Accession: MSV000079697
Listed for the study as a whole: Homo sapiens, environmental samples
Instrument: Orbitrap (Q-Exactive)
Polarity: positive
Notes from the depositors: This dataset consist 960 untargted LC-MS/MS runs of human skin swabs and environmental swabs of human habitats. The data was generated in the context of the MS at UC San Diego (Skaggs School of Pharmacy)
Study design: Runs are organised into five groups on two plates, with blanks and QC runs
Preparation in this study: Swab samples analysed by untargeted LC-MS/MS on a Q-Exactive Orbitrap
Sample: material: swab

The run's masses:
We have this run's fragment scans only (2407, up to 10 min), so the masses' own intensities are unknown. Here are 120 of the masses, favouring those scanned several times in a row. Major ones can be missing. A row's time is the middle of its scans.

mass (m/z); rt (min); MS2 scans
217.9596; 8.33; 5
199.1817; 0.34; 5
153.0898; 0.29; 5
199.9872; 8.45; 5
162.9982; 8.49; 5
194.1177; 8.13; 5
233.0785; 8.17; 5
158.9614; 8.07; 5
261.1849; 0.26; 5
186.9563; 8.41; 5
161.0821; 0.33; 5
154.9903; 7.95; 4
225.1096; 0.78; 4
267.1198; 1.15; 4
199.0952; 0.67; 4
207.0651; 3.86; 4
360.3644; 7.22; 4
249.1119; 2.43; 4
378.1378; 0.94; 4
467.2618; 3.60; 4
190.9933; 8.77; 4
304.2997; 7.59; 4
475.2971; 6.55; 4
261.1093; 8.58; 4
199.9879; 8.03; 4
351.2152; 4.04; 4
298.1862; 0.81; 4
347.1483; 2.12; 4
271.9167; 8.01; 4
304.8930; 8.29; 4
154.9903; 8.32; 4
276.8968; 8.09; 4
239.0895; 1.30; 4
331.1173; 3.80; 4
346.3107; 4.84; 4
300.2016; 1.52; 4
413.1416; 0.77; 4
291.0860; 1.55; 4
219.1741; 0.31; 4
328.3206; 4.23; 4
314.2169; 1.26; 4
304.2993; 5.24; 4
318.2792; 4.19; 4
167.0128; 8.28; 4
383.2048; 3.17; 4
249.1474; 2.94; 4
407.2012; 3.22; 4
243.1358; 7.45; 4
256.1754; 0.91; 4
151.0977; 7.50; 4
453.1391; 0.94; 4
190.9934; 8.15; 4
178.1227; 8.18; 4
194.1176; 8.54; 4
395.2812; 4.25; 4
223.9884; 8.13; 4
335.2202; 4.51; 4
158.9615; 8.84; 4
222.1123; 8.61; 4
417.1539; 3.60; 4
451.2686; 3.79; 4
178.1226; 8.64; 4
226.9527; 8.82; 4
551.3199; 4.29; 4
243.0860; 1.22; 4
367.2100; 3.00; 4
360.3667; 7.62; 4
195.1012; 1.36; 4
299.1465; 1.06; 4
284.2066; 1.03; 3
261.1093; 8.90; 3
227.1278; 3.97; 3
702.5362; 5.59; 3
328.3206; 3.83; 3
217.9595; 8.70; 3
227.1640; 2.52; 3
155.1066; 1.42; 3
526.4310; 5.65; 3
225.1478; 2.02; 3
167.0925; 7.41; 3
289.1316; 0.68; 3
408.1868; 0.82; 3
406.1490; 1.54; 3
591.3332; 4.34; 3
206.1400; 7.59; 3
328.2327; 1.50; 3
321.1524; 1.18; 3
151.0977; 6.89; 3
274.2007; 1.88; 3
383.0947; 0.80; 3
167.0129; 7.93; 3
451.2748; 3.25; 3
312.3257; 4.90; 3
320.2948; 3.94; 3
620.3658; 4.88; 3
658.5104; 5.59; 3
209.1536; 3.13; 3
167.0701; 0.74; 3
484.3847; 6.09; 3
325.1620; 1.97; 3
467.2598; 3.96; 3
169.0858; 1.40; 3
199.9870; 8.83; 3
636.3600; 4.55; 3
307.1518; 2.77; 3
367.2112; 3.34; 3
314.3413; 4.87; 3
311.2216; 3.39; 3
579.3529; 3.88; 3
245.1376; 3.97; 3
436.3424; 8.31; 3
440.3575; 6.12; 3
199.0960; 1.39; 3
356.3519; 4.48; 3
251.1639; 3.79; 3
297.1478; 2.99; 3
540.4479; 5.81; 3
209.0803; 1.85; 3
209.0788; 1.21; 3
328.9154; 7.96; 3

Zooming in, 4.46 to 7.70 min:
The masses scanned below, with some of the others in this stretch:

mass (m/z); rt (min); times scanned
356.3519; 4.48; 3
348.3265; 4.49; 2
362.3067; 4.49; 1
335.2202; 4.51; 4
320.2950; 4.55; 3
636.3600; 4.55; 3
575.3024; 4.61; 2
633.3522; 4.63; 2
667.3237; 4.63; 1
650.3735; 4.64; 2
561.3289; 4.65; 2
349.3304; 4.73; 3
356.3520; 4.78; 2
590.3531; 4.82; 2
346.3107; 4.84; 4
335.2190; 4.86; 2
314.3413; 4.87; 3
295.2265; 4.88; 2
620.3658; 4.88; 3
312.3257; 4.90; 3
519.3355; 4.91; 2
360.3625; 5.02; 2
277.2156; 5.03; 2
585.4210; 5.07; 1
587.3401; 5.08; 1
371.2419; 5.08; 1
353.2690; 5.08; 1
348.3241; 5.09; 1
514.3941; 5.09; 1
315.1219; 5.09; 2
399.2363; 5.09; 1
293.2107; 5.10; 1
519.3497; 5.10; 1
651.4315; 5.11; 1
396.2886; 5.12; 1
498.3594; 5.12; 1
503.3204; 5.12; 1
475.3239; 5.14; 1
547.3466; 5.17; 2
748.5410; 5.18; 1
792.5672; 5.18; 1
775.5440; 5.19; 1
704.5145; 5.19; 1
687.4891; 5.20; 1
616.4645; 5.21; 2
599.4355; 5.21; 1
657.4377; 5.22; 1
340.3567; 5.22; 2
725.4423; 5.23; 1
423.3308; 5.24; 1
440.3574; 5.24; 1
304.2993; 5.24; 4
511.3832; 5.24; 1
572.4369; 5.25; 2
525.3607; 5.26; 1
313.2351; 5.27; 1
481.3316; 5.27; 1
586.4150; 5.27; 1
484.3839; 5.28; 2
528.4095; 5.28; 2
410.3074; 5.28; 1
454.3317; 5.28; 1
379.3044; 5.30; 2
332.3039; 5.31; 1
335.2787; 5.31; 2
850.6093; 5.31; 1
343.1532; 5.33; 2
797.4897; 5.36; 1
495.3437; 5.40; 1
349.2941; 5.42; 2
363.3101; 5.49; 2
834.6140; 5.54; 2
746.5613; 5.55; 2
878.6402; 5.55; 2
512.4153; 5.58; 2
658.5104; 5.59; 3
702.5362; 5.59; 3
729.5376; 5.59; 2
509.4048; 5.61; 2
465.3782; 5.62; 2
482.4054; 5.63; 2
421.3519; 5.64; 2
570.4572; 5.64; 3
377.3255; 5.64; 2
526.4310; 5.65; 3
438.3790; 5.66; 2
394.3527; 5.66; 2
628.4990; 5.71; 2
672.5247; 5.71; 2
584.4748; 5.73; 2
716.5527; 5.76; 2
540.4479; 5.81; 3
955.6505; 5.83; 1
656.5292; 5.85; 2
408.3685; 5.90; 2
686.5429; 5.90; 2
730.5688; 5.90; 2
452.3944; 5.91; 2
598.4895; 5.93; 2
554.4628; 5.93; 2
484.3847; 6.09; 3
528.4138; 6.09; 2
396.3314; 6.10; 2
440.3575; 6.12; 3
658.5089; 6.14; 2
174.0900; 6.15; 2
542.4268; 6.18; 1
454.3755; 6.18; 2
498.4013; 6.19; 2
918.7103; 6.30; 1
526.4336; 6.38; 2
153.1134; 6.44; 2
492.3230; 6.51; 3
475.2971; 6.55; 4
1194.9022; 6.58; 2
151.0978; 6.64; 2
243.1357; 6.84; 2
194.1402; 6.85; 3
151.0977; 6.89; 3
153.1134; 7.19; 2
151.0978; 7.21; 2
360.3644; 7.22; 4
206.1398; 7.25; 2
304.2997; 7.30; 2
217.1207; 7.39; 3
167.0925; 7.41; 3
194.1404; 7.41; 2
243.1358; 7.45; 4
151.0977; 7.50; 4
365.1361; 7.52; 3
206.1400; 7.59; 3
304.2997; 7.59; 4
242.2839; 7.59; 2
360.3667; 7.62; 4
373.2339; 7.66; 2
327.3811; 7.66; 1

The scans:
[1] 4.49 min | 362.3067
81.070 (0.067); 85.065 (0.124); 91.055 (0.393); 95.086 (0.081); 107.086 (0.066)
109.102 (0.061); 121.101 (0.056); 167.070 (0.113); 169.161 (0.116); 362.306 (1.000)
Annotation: Ion formula probably C23H40NO2+.
Peak formulas, by exact mass: 362.306 precursor; 121.101 C9H13+; 109.102 C8H13+; 107.086 C8H11+; 95.086 C7H11+; 91.055 C7H7+; 85.065 C5H9O+; 81.070 C6H9+

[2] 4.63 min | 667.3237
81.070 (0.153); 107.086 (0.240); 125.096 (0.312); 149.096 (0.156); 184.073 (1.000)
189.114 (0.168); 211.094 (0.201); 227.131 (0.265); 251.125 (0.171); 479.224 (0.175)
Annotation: Low-mass fragments fit 149.096 C10H13O+, 107.086 C8H11+, 81.070 C6H9+. Formula: undetermined. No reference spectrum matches.

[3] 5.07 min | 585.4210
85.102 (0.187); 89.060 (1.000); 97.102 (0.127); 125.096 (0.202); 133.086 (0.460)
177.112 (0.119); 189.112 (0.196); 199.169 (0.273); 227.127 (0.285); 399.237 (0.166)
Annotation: Likely formula C29H60O11 ([M+H]+, ion C29H61O11+).
Chance of each structure for C29H60O11 [M+H]+: CCCCCCCCCOCCOCCOCCOCCOCCOCCOCCOCCOCCOCCO (0.34); other (0.66)
Peak formulas, by exact mass: 227.127 C12H19O4+; 199.169 C12H23O2+; 189.112 C9H17O4+; 177.112 C8H17O4+; 133.086 C6H13O3+; 97.102 C7H13+; 89.060 C4H9O2+; 85.102 C6H13+

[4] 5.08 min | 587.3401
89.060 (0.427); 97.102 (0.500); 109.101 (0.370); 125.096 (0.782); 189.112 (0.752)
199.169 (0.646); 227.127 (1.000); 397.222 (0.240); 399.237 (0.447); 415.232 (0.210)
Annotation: Ion formula probably C30H51O11+.
Peak formulas, by exact mass: 415.232 C21H35O8+; 399.237 C21H35O7+; 397.222 C21H33O7+; 227.127 C12H19O4+; 199.169 C12H23O2+; 189.112 C9H17O4+; 109.101 C8H13+; 97.102 C7H13+; 89.060 C4H9O2+

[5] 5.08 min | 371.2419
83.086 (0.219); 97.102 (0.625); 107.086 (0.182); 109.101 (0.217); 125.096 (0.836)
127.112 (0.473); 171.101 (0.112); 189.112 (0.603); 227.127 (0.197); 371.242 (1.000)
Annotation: Likely formula C20H34O6 ([M+H]+, ion C20H35O6+).
Peak formulas, by exact mass: 371.242 precursor; 227.127 C12H19O4+; 189.112 C9H17O4+; 171.101 C9H15O3+; 127.112 C8H15O+; 109.101 C8H13+; 107.086 C8H11+; 97.102 C7H13+; 83.086 C6H11+

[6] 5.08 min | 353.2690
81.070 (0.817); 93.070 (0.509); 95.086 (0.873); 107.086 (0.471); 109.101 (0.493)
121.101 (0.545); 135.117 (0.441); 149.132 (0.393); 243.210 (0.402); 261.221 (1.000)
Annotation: Tentatively the lipid MG 18:3 (C21H36O4, [M+H]+).
Peak formulas, by exact mass: 261.221 C18H29O+; 243.210 C18H27+; 149.132 C11H17+; 135.117 C10H15+; 121.101 C9H13+; 109.101 C8H13+; 107.086 C8H11+; 95.086 C7H11+; 93.070 C7H9+; 81.070 C6H9+

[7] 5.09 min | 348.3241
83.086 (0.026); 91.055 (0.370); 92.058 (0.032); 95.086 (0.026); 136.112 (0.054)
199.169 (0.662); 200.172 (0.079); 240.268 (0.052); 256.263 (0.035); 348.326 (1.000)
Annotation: Ion formula probably C23H42NO+.

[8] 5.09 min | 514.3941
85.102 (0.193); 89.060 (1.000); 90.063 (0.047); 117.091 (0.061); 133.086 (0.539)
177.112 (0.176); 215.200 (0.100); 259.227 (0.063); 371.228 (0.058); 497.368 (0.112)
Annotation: [M+NH4]+ of C25H52O9; best candidate, uncertain: CCCCCCCCCOCCOCCOCCOCCOCCOCCOCCOCCO.
Chance of each structure for C25H52O9 [M+NH4]+: CCCCCCCCCOCCOCCOCCOCCOCCOCCOCCOCCO (0.65); other (0.35)
Peak formulas, by exact mass: 497.368 C25H53O9+; 371.228 C16H35O9+; 259.227 C15H31O3+; 215.200 C13H27O2+; 177.112 C8H17O4+; 133.086 C6H13O3+; 117.091 C6H13O2+; 89.060 C4H9O2+; 85.102 C6H13+

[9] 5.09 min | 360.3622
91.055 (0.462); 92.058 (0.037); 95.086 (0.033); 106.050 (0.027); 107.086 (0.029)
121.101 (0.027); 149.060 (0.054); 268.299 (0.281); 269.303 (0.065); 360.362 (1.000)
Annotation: [M]+ of C25H46N; a weak lead is Cetalkonium, CCCCCCCCCCCCCCCC[N+](C)(C)Cc1ccccc1 or something close to it.
Peak formulas, by exact mass: 360.362 precursor; 268.299 C18H38N+; 121.101 C9H13+; 107.086 C8H11+; 95.086 C7H11+; 91.055 C7H7+

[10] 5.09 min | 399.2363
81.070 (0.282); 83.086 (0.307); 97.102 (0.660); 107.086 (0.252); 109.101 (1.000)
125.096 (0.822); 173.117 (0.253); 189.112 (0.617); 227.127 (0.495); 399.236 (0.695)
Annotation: Likely formula C21H34O7 ([M+H]+, ion C21H35O7+).
Peak formulas, by exact mass: 399.236 precursor; 227.127 C12H19O4+; 189.112 C9H17O4+; 173.117 C9H17O3+; 109.101 C8H13+; 107.086 C8H11+; 97.102 C7H13+; 83.086 C6H11+; 81.070 C6H9+

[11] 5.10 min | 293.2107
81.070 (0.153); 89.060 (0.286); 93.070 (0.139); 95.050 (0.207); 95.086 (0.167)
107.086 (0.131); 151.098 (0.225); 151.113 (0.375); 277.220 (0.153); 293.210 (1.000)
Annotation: Ion formula probably C18H29O3+.
Peak formulas, by exact mass: 293.210 precursor; 107.086 C8H11+; 95.086 C7H11+; 95.050 C6H7O+; 93.070 C7H9+; 81.070 C6H9+

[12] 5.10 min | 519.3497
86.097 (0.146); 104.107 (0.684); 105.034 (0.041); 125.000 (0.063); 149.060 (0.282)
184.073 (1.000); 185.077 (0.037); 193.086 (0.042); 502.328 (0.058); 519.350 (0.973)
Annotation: Appears at about the same time as scan 8, and together they fit one molecule, C25H52O9, as [M+NH4]+ there and [M+Na]+ here. From this scan alone: Low-mass fragments fit 104.107 C5H14NO+, 86.097 C5H12N+. Formula: undetermined. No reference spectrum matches.

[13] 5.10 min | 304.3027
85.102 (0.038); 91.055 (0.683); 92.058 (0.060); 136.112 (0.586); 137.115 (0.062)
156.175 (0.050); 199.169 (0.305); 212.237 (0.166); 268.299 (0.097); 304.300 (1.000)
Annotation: Low-mass fragments fit 91.055 C7H7+, 85.102 C6H13+. Formula: undetermined. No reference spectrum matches.

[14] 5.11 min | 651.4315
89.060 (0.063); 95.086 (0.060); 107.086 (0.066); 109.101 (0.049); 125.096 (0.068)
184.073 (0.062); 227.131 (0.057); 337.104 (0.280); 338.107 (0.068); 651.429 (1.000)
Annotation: Ion formula probably C31H64NaO12+. This ion alone may not settle the call.
Peak formulas, by exact mass: 651.429 precursor; 109.101 C8H13+; 107.086 C8H11+; 95.086 C7H11+; 89.060 C4H9O2+

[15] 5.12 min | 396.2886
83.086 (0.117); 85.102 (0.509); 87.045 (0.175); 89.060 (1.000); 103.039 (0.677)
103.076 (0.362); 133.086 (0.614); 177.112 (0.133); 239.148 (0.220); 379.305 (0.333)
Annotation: Low-mass fragments fit 133.086 C6H13O3+, 103.076 C5H11O2+, 103.039 C4H7O3+, 89.060 C4H9O2+, 87.045 C4H7O2+, 85.102 C6H13+, 83.086 C6H11+. Ranked ion formulas (unconfirmed): C19H43NO5P+, score 0.17. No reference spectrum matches.

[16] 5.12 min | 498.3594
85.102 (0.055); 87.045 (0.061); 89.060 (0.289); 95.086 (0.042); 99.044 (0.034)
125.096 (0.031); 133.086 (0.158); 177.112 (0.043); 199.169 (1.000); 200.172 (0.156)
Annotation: Low-mass fragments fit 133.086 C6H13O3+, 89.060 C4H9O2+, 87.045 C4H7O2+, 85.102 C6H13+. Formula: undetermined. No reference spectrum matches.

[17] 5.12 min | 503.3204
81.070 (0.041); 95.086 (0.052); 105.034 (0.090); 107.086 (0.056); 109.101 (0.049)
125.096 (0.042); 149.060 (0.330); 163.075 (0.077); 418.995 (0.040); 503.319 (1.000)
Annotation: Low-mass fragments fit 109.101 C8H13+, 107.086 C8H11+, 95.086 C7H11+, 81.070 C6H9+. Formula: undetermined. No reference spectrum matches.

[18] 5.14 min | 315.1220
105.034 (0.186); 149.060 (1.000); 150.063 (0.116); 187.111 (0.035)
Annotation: [M+H]+ of C18H18O5; probably Diethylene glycol dibenzoate, O=C(OCCOCCOC(=O)c1ccccc1)c1ccccc1 or a near isomer.
Chance of each structure for C18H18O5 [M+H]+: Diethylene glycol dibenzoate, O=C(OCCOCCOC(=O)c1ccccc1)c1ccccc1 (0.42); other (0.58)
Peak formulas, by exact mass: 149.060 C9H9O2+; 105.034 C7H5O+

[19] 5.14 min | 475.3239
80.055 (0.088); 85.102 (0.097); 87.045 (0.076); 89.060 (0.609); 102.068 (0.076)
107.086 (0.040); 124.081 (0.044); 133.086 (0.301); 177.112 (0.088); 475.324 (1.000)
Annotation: Likely formula C23H48O8 ([M+Na]+, ion C23H48NaO8+). This ion alone may not settle the call.
Peak formulas, by exact mass: 475.324 precursor; 177.112 C8H17O4+; 133.086 C6H13O3+; 107.086 C8H11+; 89.060 C4H9O2+; 87.045 C4H7O2+; 85.102 C6H13+

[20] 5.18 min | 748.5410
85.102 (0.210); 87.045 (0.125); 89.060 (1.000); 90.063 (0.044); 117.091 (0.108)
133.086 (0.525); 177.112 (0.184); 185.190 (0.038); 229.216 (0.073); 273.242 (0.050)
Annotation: [M+NH4]+ of C36H74O14; a weak lead is CCCCCCCCCCOCCOCCOCCOCCOCCOCCOCCOCCOCCOCCOCCOCCOCCO or something close to it. Likely class: Organooxygen compounds.
Peak formulas, by exact mass: 273.242 C16H33O3+; 229.216 C14H29O2+; 177.112 C8H17O4+; 133.086 C6H13O3+; 117.091 C6H13O2+; 89.060 C4H9O2+; 87.045 C4H7O2+; 85.102 C6H13+

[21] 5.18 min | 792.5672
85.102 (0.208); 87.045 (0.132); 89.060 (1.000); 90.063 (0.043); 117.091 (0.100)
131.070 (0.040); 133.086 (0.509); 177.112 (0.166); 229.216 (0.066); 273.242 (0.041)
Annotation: [M+NH4]+ of C38H78O15; a weak lead is CCCCCCCCCCOCCOCCOCCOCCOCCOCCOCCOCCOCCOCCOCCOCCOCCOCCO or something close to it. Likely class: Organooxygen compounds.
Peak formulas, by exact mass: 273.242 C16H33O3+; 229.216 C14H29O2+; 177.112 C8H17O4+; 133.086 C6H13O3+; 117.091 C6H13O2+; 89.060 C4H9O2+; 87.045 C4H7O2+; 85.102 C6H13+

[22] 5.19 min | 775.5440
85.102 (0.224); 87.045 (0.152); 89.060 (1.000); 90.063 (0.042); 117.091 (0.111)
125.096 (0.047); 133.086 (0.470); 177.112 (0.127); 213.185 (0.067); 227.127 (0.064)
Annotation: Likely formula C38H78O15 ([M+H]+, ion C38H79O15+). Likely class: Organooxygen compounds.
Chance of each structure for C38H78O15 [M+H]+: CCCCCCCCCCOCCOCCOCCOCCOCCOCCOCCOCCOCCOCCOCCOCCOCCOCCO (0.37); other (0.63)
Peak formulas, by exact mass: 227.127 C12H19O4+; 213.185 C13H25O2+; 177.112 C8H17O4+; 133.086 C6H13O3+; 117.091 C6H13O2+; 89.060 C4H9O2+; 87.045 C4H7O2+; 85.102 C6H13+

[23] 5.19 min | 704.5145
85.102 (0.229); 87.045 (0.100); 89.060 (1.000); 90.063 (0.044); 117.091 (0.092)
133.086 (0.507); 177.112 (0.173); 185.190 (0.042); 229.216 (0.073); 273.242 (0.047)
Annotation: [M+NH4]+ of C34H70O13; a weak lead is CCCCCCCCCCOCCOCCOCCOCCOCCOCCOCCOCCOCCOCCOCCOCCO or something close to it.
Peak formulas, by exact mass: 273.242 C16H33O3+; 229.216 C14H29O2+; 185.190 C12H25O+; 177.112 C8H17O4+; 133.086 C6H13O3+; 117.091 C6H13O2+; 89.060 C4H9O2+; 87.045 C4H7O2+; 85.102 C6H13+

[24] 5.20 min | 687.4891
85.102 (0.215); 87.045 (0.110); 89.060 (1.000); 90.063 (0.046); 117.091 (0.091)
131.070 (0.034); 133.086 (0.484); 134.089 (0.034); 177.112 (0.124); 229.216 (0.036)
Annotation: Elutes with scan 23, and the two masses fit one molecule, C34H70O13, as [M+NH4]+ there and [M+H]+ here. [M+H]+ of C34H70O13; a weak lead is CCCCCCCCCCOCCOCCOCCOCCOCCOCCOCCOCCOCCOCCOCCOCCO or something close to it.
Peak formulas, by exact mass: 177.112 C8H17O4+; 133.086 C6H13O3+; 117.091 C6H13O2+; 89.060 C4H9O2+; 87.045 C4H7O2+; 85.102 C6H13+

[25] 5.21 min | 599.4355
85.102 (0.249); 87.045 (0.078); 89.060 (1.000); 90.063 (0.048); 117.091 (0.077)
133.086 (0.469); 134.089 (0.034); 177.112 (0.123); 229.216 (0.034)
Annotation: [M+H]+ of C30H62O11; a weak lead is CCCCCCCCCCOCCOCCOCCOCCOCCOCCOCCOCCOCCOCCO or something close to it.
Peak formulas, by exact mass: 177.112 C8H17O4+; 133.086 C6H13O3+; 117.091 C6H13O2+; 89.060 C4H9O2+; 87.045 C4H7O2+; 85.102 C6H13+

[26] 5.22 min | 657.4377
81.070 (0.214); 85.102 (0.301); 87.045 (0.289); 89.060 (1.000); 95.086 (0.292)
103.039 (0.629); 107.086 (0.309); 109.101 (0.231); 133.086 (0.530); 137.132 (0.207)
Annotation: Ion formula probably C32H65O13+. This scan alone may not settle the call.
Chance of each structure for C32H64O13 [M+H]+: CCCCCCCCCC(=O)OCCOCCOCCOCCOCCOCCOCCOCCOCCOCCOCCO (0.45); other (0.55)
Peak formulas, by exact mass: 137.132 C10H17+; 133.086 C6H13O3+; 109.101 C8H13+; 107.086 C8H11+; 103.039 C4H7O3+; 95.086 C7H11+; 89.060 C4H9O2+; 87.045 C4H7O2+; 85.102 C6H13+; 81.070 C6H9+

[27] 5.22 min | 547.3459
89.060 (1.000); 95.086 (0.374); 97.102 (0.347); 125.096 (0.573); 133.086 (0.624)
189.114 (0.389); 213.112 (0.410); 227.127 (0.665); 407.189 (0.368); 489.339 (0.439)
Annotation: Ion formula probably C26H52NaO10+. This ion alone may not settle the call.
Peak formulas, by exact mass: 489.339 C24H50NaO8+; 407.189 C16H32NaO10+; 227.127 C12H19O4+; 213.112 C11H17O4+; 133.086 C6H13O3+; 97.102 C7H13+; 95.086 C7H11+; 89.060 C4H9O2+

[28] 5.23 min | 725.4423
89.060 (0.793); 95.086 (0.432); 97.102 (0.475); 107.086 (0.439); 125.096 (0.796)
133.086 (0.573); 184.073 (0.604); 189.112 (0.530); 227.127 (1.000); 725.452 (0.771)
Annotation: Elutes with scan 23, and together they fit one molecule, C34H70O13, as [M+NH4]+ there and [M+K]+ here. From this scan alone: Low-mass fragments fit 133.086 C6H13O3+, 107.086 C8H11+, 97.102 C7H13+, 95.086 C7H11+, 89.060 C4H9O2+. Formula: undetermined. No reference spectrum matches.

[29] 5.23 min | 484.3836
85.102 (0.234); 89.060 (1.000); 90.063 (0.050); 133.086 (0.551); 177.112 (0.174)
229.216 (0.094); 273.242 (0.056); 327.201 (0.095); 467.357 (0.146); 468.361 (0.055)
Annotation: [M+NH4]+ of C24H50O8; a weak lead is CCCCCCCCCCOCCOCCOCCOCCOCCOCCOCCO or something close to it.
Peak formulas, by exact mass: 467.357 C24H51O8+; 327.201 C14H31O8+; 229.216 C14H29O2+; 177.112 C8H17O4+; 133.086 C6H13O3+; 89.060 C4H9O2+; 85.102 C6H13+

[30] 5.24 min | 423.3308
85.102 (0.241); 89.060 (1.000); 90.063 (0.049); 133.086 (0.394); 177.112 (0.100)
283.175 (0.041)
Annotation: [M+H]+ of C22H46O7; a weak lead is CCCCCCCCCCOCCOCCOCCOCCOCCOCCO or something close to it.
Peak formulas, by exact mass: 283.175 C12H27O7+; 177.112 C8H17O4+; 133.086 C6H13O3+; 89.060 C4H9O2+; 85.102 C6H13+

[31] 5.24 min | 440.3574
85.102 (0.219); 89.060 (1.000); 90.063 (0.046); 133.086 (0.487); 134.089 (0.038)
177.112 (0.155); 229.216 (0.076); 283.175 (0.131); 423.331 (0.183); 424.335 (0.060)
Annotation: Appears at about the same time as scan 30, and the two masses fit one molecule, C22H46O7, as [M+H]+ there and [M+NH4]+ here. [M+NH4]+ of C22H46O7; a weak lead is CCCCCCCCCCOCCOCCOCCOCCOCCOCCO or something close to it.
Chance of each structure for C22H46O7 [M+NH4]+: CCCCCCCCCCOCCOCCOCCOCCOCCOCCO (0.40); CC(C)CCCCCCCOCCOCCOCCOCCOCCOCCO (0.06); other (0.54)
Peak formulas, by exact mass: 423.331 C22H47O7+; 283.175 C12H27O7+; 229.216 C14H29O2+; 177.112 C8H17O4+; 133.086 C6H13O3+; 89.060 C4H9O2+; 85.102 C6H13+

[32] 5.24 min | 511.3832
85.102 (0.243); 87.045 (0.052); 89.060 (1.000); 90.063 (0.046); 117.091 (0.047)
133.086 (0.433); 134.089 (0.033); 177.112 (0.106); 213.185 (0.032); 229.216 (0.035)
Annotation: [M+H]+ of C26H54O9; a weak lead is CCCCCCCCCCOCCOCCOCCOCCOCCOCCOCCOCCO or something close to it.
Peak formulas, by exact mass: 177.112 C8H17O4+; 133.086 C6H13O3+; 117.091 C6H13O2+; 89.060 C4H9O2+; 87.045 C4H7O2+; 85.102 C6H13+

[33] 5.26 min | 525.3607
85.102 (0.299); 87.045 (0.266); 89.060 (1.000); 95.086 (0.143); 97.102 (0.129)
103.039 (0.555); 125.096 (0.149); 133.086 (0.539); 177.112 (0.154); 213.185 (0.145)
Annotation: Ion formula probably C26H53O10+. This ion alone may not settle the call.
Peak formulas, by exact mass: 213.185 C13H25O2+; 177.112 C8H17O4+; 133.086 C6H13O3+; 103.039 C4H7O3+; 97.102 C7H13+; 95.086 C7H11+; 89.060 C4H9O2+; 87.045 C4H7O2+; 85.102 C6H13+

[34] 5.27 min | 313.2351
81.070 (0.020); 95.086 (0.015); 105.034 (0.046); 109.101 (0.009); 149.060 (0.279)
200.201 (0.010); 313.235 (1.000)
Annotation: Ion formula C16H34NaO4+; adduct and structure open. This ion alone may not settle the call.

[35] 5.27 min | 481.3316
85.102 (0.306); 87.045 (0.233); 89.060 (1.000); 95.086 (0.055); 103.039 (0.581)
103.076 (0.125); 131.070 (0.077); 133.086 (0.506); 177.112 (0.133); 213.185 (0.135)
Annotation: Low-mass fragments fit 133.086 C6H13O3+, 131.070 C6H11O3+, 103.076 C5H11O2+, 103.039 C4H7O3+, 95.086 C7H11+, 89.060 C4H9O2+, 87.045 C4H7O2+, 85.102 C6H13+. Formula: undetermined. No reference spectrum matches.

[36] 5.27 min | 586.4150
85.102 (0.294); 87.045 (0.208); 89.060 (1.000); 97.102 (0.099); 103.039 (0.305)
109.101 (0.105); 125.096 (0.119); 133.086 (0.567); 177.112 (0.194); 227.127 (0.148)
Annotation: [M+NH4]+ of C28H56O11; a weak lead is CCCCCCCCCCOCCOCCOCCOCCOCCOCCOCCOCCOCC(=O)O or something close to it.
Peak formulas, by exact mass: 227.127 C12H19O4+; 177.112 C8H17O4+; 133.086 C6H13O3+; 109.101 C8H13+; 103.039 C4H7O3+; 97.102 C7H13+; 89.060 C4H9O2+; 87.045 C4H7O2+; 85.102 C6H13+

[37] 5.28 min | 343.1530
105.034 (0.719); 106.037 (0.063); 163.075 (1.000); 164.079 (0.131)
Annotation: [M+H]+ of C20H22O5; best candidate, uncertain: Di(propylene glycol) dibenzoate, CC(COCC(C)OC(=O)c1ccccc1)OC(=O)c1ccccc1. Likely class: Benzene and substituted derivatives.
Chance of each structure for C20H22O5 [M+H]+: Di(propylene glycol) dibenzoate, CC(COCC(C)OC(=O)c1ccccc1)OC(=O)c1ccccc1 (0.61); 2-(2-benzoyloxypropoxy)propyl benzoate, CC(COC(=O)c1ccccc1)OCC(C)OC(=O)c1ccccc1 (0.11); 3-(3-benzoyloxypropoxy)propyl benzoate, O=C(OCCCOCCCOC(=O)c1ccccc1)c1ccccc1 (0.10); 2-(1-benzoyloxypropan-2-yloxy)propyl benzoate, CC(COC(=O)c1ccccc1)OC(C)COC(=O)c1ccccc1 (0.09); other (0.09)
Peak formulas, by exact mass: 163.075 C10H11O2+; 105.034 C7H5O+

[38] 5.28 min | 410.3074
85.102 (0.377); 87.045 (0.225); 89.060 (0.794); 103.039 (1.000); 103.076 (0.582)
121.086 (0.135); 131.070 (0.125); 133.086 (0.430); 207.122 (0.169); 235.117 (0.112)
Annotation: Low-mass fragments fit 133.086 C6H13O3+, 131.070 C6H11O3+, 121.086 C5H13O3+, 103.076 C5H11O2+, 103.039 C4H7O3+, 89.060 C4H9O2+, 87.045 C4H7O2+, 85.102 C6H13+. Formula: undetermined. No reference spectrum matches.

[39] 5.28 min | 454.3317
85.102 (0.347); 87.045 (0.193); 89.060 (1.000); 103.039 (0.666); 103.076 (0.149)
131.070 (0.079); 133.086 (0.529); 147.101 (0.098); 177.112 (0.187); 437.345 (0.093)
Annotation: Low-mass fragments fit 147.101 C7H15O3+, 133.086 C6H13O3+, 131.070 C6H11O3+, 103.076 C5H11O2+, 103.039 C4H7O3+, 89.060 C4H9O2+, 87.045 C4H7O2+, 85.102 C6H13+. Formula: undetermined. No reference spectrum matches.

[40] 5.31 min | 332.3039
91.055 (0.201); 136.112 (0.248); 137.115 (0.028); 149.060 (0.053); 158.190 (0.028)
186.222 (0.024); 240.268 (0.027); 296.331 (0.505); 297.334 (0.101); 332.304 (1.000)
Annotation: Low-mass fragments fit 158.190 C10H24N+, 91.055 C7H7+. Formula: undetermined. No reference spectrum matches.

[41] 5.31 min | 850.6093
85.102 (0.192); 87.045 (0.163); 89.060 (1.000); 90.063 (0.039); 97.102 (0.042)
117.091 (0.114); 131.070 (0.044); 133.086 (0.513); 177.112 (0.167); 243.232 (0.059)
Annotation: [M+NH4]+ of C41H84O16; a weak lead is CCCCCCCCCCCOCCOCCOCCOCCOCCOCCOCCOCCOCCOCCOCCOCCOCCOCCOCCO or something close to it.
Chance of each structure for C41H84O16 [M+NH4]+: CCCCCCCCCCCOCCOCCOCCOCCOCCOCCOCCOCCOCCOCCOCCOCCOCCOCCOCCO (0.40); other (0.60)
Peak formulas, by exact mass: 243.232 C15H31O2+; 177.112 C8H17O4+; 133.086 C6H13O3+; 131.070 C6H11O3+; 117.091 C6H13O2+; 97.102 C7H13+; 89.060 C4H9O2+; 87.045 C4H7O2+; 85.102 C6H13+

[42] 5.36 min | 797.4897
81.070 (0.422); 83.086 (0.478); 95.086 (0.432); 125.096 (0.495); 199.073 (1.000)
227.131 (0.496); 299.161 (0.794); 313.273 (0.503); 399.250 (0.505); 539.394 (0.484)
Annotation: [2M+H]+ of C18H39O7P; best candidate, uncertain: Tri(butoxyethyl)phosphate, CCCCOCCOP(=O)(OCCOCCCC)OCCOCCCC. This ion alone may not settle the call.
Peak formulas, by exact mass: 399.250 C18H40O7P+; 313.273 C19H37O3+; 299.161 C12H28O6P+; 199.073 C6H16O5P+; 95.086 C7H11+; 83.086 C6H11+; 81.070 C6H9+

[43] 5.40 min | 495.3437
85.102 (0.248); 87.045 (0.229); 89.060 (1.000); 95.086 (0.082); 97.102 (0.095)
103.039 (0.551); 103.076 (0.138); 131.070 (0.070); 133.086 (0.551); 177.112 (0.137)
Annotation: Ion formula probably C32H47O4+. The call may need more than this one scan.
Peak formulas, by exact mass: 131.070 C6H11O3+; 103.076 C5H11O2+; 103.039 C4H7O3+; 97.102 C7H13+; 95.086 C7H11+; 87.045 C4H7O2+; 85.102 C6H13+

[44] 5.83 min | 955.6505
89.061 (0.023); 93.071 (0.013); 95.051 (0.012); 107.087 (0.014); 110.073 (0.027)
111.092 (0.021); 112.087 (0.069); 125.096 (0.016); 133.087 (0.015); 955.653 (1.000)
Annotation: Ion formula C47H96NaO17+; adduct and structure open. This ion alone may not settle the call.

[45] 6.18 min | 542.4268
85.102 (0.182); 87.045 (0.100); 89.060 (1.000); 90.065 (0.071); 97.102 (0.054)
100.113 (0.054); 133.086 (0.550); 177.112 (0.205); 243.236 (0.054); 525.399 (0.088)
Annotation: [M+NH4]+ of C27H56O9; a weak lead is CCCCCCCCCCCOCCOCCOCCOCCOCCOCCOCCOCCO or something close to it. Likely class: Organooxygen compounds.
Peak formulas, by exact mass: 525.399 C27H57O9+; 177.112 C8H17O4+; 133.086 C6H13O3+; 97.102 C7H13+; 89.060 C4H9O2+; 87.045 C4H7O2+; 85.102 C6H13+

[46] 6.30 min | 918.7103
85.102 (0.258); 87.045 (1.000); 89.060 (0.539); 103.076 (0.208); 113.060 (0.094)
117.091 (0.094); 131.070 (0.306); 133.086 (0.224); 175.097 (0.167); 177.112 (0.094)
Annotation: Low-mass fragments fit 133.086 C6H13O3+, 131.070 C6H11O3+, 117.091 C6H13O2+, 113.060 C6H9O2+, 103.076 C5H11O2+, 89.060 C4H9O2+, 87.045 C4H7O2+, 85.102 C6H13+. Formula: undetermined. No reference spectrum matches.

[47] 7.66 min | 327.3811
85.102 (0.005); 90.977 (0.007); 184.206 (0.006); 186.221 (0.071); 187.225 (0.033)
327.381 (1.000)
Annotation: [M]+ of C22H48N; probably Didecyl-dimethylammonium, CCCCCCCCCC[N+](C)(C)CCCCCCCCCC or a near isomer. What was isolated is the M+1 isotope of that ion.

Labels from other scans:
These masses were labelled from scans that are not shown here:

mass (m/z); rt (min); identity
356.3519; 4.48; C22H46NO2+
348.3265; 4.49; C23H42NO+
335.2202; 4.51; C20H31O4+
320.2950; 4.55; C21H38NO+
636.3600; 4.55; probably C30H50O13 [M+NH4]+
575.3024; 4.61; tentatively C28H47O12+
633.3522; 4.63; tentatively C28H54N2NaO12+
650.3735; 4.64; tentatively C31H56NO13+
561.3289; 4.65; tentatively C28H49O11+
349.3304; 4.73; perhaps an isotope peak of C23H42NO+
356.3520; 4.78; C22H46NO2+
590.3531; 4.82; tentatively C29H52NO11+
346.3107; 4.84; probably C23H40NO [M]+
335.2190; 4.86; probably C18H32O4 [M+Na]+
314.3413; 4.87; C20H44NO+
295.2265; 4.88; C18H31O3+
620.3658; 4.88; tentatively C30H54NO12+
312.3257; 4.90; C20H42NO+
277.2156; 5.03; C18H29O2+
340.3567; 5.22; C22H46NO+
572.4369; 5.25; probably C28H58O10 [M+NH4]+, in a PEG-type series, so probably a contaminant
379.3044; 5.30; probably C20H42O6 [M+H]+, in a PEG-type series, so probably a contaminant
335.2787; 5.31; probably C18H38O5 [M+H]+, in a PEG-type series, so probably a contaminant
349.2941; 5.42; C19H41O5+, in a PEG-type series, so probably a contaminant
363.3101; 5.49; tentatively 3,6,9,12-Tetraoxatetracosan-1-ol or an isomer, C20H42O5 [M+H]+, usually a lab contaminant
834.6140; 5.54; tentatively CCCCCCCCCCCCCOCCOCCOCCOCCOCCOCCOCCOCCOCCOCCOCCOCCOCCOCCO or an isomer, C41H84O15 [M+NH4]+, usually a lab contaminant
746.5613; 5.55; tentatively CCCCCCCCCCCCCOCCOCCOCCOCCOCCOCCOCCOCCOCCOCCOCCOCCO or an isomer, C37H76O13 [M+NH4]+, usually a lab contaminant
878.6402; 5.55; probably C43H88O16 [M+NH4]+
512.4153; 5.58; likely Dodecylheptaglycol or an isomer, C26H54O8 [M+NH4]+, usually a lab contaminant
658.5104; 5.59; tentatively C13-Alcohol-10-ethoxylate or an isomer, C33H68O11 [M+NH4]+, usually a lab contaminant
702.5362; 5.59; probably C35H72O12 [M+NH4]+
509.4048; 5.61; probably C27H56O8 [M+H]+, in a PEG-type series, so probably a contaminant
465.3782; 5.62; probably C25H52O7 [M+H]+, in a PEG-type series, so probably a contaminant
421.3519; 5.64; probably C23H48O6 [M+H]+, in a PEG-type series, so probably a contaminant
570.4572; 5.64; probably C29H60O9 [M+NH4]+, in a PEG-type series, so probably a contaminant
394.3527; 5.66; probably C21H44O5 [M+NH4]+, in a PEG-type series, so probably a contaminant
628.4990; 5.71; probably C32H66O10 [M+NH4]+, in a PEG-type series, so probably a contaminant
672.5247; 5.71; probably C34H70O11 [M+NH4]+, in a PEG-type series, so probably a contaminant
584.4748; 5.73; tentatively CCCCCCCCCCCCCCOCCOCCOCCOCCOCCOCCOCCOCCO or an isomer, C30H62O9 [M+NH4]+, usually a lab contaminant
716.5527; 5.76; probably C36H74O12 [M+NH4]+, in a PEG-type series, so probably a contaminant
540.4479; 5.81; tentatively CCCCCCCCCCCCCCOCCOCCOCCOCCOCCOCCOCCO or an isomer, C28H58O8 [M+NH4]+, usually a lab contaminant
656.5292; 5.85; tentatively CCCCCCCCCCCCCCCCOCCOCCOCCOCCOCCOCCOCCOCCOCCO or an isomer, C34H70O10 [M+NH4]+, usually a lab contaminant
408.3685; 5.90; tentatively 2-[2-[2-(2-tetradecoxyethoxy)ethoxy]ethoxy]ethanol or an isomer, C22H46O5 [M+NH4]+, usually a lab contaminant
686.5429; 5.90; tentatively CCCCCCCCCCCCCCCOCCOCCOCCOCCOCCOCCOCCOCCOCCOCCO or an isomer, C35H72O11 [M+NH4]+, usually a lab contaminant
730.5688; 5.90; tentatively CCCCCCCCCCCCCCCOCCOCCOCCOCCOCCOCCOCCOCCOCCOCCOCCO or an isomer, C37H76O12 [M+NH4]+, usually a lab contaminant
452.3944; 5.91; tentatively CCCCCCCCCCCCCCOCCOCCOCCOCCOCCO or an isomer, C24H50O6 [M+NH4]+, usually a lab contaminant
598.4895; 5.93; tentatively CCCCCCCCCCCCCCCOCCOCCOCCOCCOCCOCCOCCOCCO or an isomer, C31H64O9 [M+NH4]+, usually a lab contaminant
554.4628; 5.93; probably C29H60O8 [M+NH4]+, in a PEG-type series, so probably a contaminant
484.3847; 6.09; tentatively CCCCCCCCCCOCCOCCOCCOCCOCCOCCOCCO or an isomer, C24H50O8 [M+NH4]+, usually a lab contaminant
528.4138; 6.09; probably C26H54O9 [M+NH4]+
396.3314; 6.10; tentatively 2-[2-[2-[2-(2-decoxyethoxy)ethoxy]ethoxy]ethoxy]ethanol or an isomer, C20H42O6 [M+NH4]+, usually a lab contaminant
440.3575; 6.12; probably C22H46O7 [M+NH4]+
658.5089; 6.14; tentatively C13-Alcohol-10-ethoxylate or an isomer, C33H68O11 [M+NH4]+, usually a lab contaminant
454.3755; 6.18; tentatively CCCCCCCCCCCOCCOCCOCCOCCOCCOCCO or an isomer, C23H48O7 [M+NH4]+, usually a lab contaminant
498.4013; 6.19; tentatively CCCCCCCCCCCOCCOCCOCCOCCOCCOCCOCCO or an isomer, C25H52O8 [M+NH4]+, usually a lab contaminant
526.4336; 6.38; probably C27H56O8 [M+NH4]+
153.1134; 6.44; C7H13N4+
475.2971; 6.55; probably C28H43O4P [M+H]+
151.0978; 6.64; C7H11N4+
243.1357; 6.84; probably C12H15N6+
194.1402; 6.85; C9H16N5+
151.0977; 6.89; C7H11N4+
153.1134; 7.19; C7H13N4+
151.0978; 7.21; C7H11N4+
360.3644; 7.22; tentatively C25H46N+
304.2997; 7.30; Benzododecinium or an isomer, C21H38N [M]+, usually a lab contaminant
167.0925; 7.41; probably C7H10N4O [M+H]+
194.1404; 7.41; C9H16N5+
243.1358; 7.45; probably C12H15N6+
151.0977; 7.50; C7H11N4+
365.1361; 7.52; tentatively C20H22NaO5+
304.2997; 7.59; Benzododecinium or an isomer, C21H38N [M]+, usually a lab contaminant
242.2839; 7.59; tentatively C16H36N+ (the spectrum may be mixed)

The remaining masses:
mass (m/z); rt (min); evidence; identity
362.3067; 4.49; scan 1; tentatively C23H40NO2+
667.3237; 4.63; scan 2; unknown
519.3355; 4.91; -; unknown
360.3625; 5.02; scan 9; tentatively Cetalkonium or an isomer, C25H46N [M]+, usually a lab contaminant
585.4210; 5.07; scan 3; probably C29H60O11 [M+H]+
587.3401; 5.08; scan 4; tentatively C30H51O11+
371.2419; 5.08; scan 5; probably C20H34O6 [M+H]+
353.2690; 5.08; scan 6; tentatively MG 18:3, C21H36O4 [M+H]+
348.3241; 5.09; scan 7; tentatively C23H42NO+
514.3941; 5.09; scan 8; tentatively CCCCCCCCCOCCOCCOCCOCCOCCOCCOCCOCCO, C25H52O9 [M+NH4]+, usually a lab contaminant
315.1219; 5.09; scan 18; likely Diethylene glycol dibenzoate or an isomer, C18H18O5 [M+H]+, usually a lab contaminant
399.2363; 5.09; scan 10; probably C21H34O7 [M+H]+
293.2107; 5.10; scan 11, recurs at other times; tentatively C18H29O3+ (perhaps background, or a peak's tail)
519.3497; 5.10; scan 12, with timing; probably [M+Na]+ of the molecule that gives 514.3941 (tentatively CCCCCCCCCOCCOCCOCCOCCOCCOCCOCCOCCO), usually a lab contaminant
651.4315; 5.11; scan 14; tentatively C31H64NaO12+
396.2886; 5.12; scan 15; unknown
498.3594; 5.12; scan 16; unknown
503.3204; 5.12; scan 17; unknown
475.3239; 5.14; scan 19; probably C23H48O8 [M+Na]+
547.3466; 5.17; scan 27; tentatively C26H52NaO10+
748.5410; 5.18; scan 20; tentatively CCCCCCCCCCOCCOCCOCCOCCOCCOCCOCCOCCOCCOCCOCCOCCOCCO or an isomer, C36H74O14 [M+NH4]+, usually a lab contaminant
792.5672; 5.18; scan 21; tentatively CCCCCCCCCCOCCOCCOCCOCCOCCOCCOCCOCCOCCOCCOCCOCCOCCOCCO or an isomer, C38H78O15 [M+NH4]+, usually a lab contaminant
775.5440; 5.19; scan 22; probably C38H78O15 [M+H]+
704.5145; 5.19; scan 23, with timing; probably [M+NH4]+ of the molecule that gives 687.4891 (C34H70O13), usually a lab contaminant
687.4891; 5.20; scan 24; tentatively CCCCCCCCCCOCCOCCOCCOCCOCCOCCOCCOCCOCCOCCOCCOCCO or an isomer, C34H70O13 [M+H]+, usually a lab contaminant
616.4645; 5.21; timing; probably [M+NH4]+ of the molecule that gives 599.4355 (tentatively CCCCCCCCCCOCCOCCOCCOCCOCCOCCOCCOCCOCCOCCO or an isomer), usually a lab contaminant
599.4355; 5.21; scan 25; tentatively CCCCCCCCCCOCCOCCOCCOCCOCCOCCOCCOCCOCCOCCO or an isomer, C30H62O11 [M+H]+, usually a lab contaminant
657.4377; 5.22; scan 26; tentatively C32H65O13+
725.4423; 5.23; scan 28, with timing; probably [M+K]+ of the molecule that gives 687.4891 (C34H70O13), usually a lab contaminant
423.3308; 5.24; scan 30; tentatively CCCCCCCCCCOCCOCCOCCOCCOCCOCCO or an isomer, C22H46O7 [M+H]+, usually a lab contaminant
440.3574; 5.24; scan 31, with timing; probably [M+NH4]+ of the molecule that gives 423.3308 (tentatively CCCCCCCCCCOCCOCCOCCOCCOCCOCCO or an isomer), usually a lab contaminant
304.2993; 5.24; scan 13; unknown
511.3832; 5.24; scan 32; tentatively CCCCCCCCCCOCCOCCOCCOCCOCCOCCOCCOCCO or an isomer, C26H54O9 [M+H]+, usually a lab contaminant
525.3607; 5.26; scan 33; tentatively C26H53O10+
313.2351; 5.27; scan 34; probably C16H34NaO4+
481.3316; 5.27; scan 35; unknown
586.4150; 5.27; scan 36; tentatively CCCCCCCCCCOCCOCCOCCOCCOCCOCCOCCOCCOCC(=O)O or an isomer, C28H56O11 [M+NH4]+, usually a lab contaminant
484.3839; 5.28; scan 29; tentatively CCCCCCCCCCOCCOCCOCCOCCOCCOCCOCCO or an isomer, C24H50O8 [M+NH4]+, usually a lab contaminant
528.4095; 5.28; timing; probably [M+NH4]+ of the molecule that gives 511.3832 (tentatively CCCCCCCCCCOCCOCCOCCOCCOCCOCCOCCOCCO or an isomer), usually a lab contaminant
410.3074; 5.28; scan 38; unknown
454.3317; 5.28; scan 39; unknown
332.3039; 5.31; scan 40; unknown
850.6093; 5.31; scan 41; tentatively CCCCCCCCCCCOCCOCCOCCOCCOCCOCCOCCOCCOCCOCCOCCOCCOCCOCCOCCO or an isomer, C41H84O16 [M+NH4]+, usually a lab contaminant
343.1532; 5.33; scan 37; tentatively Di(propylene glycol) dibenzoate, C20H22O5 [M+H]+, usually a lab contaminant
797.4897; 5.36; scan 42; tentatively Tri(butoxyethyl)phosphate, C18H39O7P [2M+H]+, usually a lab contaminant
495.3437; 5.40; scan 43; tentatively C32H47O4+
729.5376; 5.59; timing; probably [M+H]+ of the molecule that gives 746.5613 (C37H76O13), usually a lab contaminant
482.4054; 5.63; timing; probably [M+NH4]+ of the molecule that gives 465.3782 (C25H52O7), in a PEG-type series, so probably a contaminant
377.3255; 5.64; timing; probably [M+H]+ of the molecule that gives 394.3527 (C21H44O5), in a PEG-type series, so probably a contaminant
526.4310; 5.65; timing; probably [M+NH4]+ of the molecule that gives 509.4048 (C27H56O8), in a PEG-type series, so probably a contaminant
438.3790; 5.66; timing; probably [M+NH4]+ of the molecule that gives 421.3519 (C23H48O6), in a PEG-type series, so probably a contaminant
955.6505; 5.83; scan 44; probably C47H96NaO17+
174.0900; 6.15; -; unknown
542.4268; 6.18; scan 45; tentatively CCCCCCCCCCCOCCOCCOCCOCCOCCOCCOCCOCCO or an isomer, C27H56O9 [M+NH4]+, usually a lab contaminant
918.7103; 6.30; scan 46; unknown
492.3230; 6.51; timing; probably [M+NH4]+ of the molecule that gives 475.2971 (C28H43O4P)
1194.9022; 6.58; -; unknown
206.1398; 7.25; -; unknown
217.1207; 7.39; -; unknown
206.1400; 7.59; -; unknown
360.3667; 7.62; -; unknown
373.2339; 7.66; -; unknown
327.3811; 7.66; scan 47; perhaps an isotope peak of C22H48N+

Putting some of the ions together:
- At 5.09 min, 2 masses probably come from one molecule, tentatively CCCCCCCCCOCCOCCOCCOCCOCCOCCOCCOCCO (C25H52O9), usually a lab contaminant: 514.3941 [M+NH4]+ and 519.3497 [M+Na]+.
- At 5.20 min, 3 masses probably come from one molecule, tentatively CCCCCCCCCCOCCOCCOCCOCCOCCOCCOCCOCCOCCOCCOCCOCCO or an isomer (C34H70O13), usually a lab contaminant: 687.4891 [M+H]+, 704.5145 [M+NH4]+ and 725.4423 [M+K]+.
- At 5.21 min, 2 masses probably come from one molecule, tentatively CCCCCCCCCCOCCOCCOCCOCCOCCOCCOCCOCCOCCOCCO or an isomer (C30H62O11), usually a lab contaminant: 599.4355 [M+H]+ and 616.4645 [M+NH4]+.
- At 5.24 min, 2 masses probably come from one molecule, tentatively CCCCCCCCCCOCCOCCOCCOCCOCCOCCO or an isomer (C22H46O7), usually a lab contaminant: 423.3308 [M+H]+ and 440.3574 [M+NH4]+.
- At 5.24 min, 2 masses probably come from one molecule, tentatively CCCCCCCCCCOCCOCCOCCOCCOCCOCCOCCOCCO or an isomer (C26H54O9), usually a lab contaminant: 511.3832 [M+H]+ and 528.4095 [M+NH4]+.
- At 5.55 min, 2 masses probably come from one molecule, tentatively CCCCCCCCCCCCCOCCOCCOCCOCCOCCOCCOCCOCCOCCOCCOCCOCCO or an isomer (C37H76O13), usually a lab contaminant: 746.5613 [M+NH4]+ and 729.5376 [M+H]+.
- At 5.61 min, 2 masses probably come from one molecule, C27H56O8, in a PEG-type series, so probably a contaminant: 509.4048 [M+H]+ and 526.4310 [M+NH4]+.
- At 5.62 min, 2 masses probably come from one molecule, C25H52O7, in a PEG-type series, so probably a contaminant: 465.3782 [M+H]+ and 482.4054 [M+NH4]+.
- At 5.64 min, 2 masses probably come from one molecule, C23H48O6, in a PEG-type series, so probably a contaminant: 421.3519 [M+H]+ and 438.3790 [M+NH4]+.
- At 5.66 min, 2 masses probably come from one molecule, C21H44O5, in a PEG-type series, so probably a contaminant: 394.3527 [M+NH4]+ and 377.3255 [M+H]+.
- At 6.55 min, 2 masses probably come from one molecule, C28H43O4P: 475.2971 [M+H]+ and 492.3230 [M+NH4]+.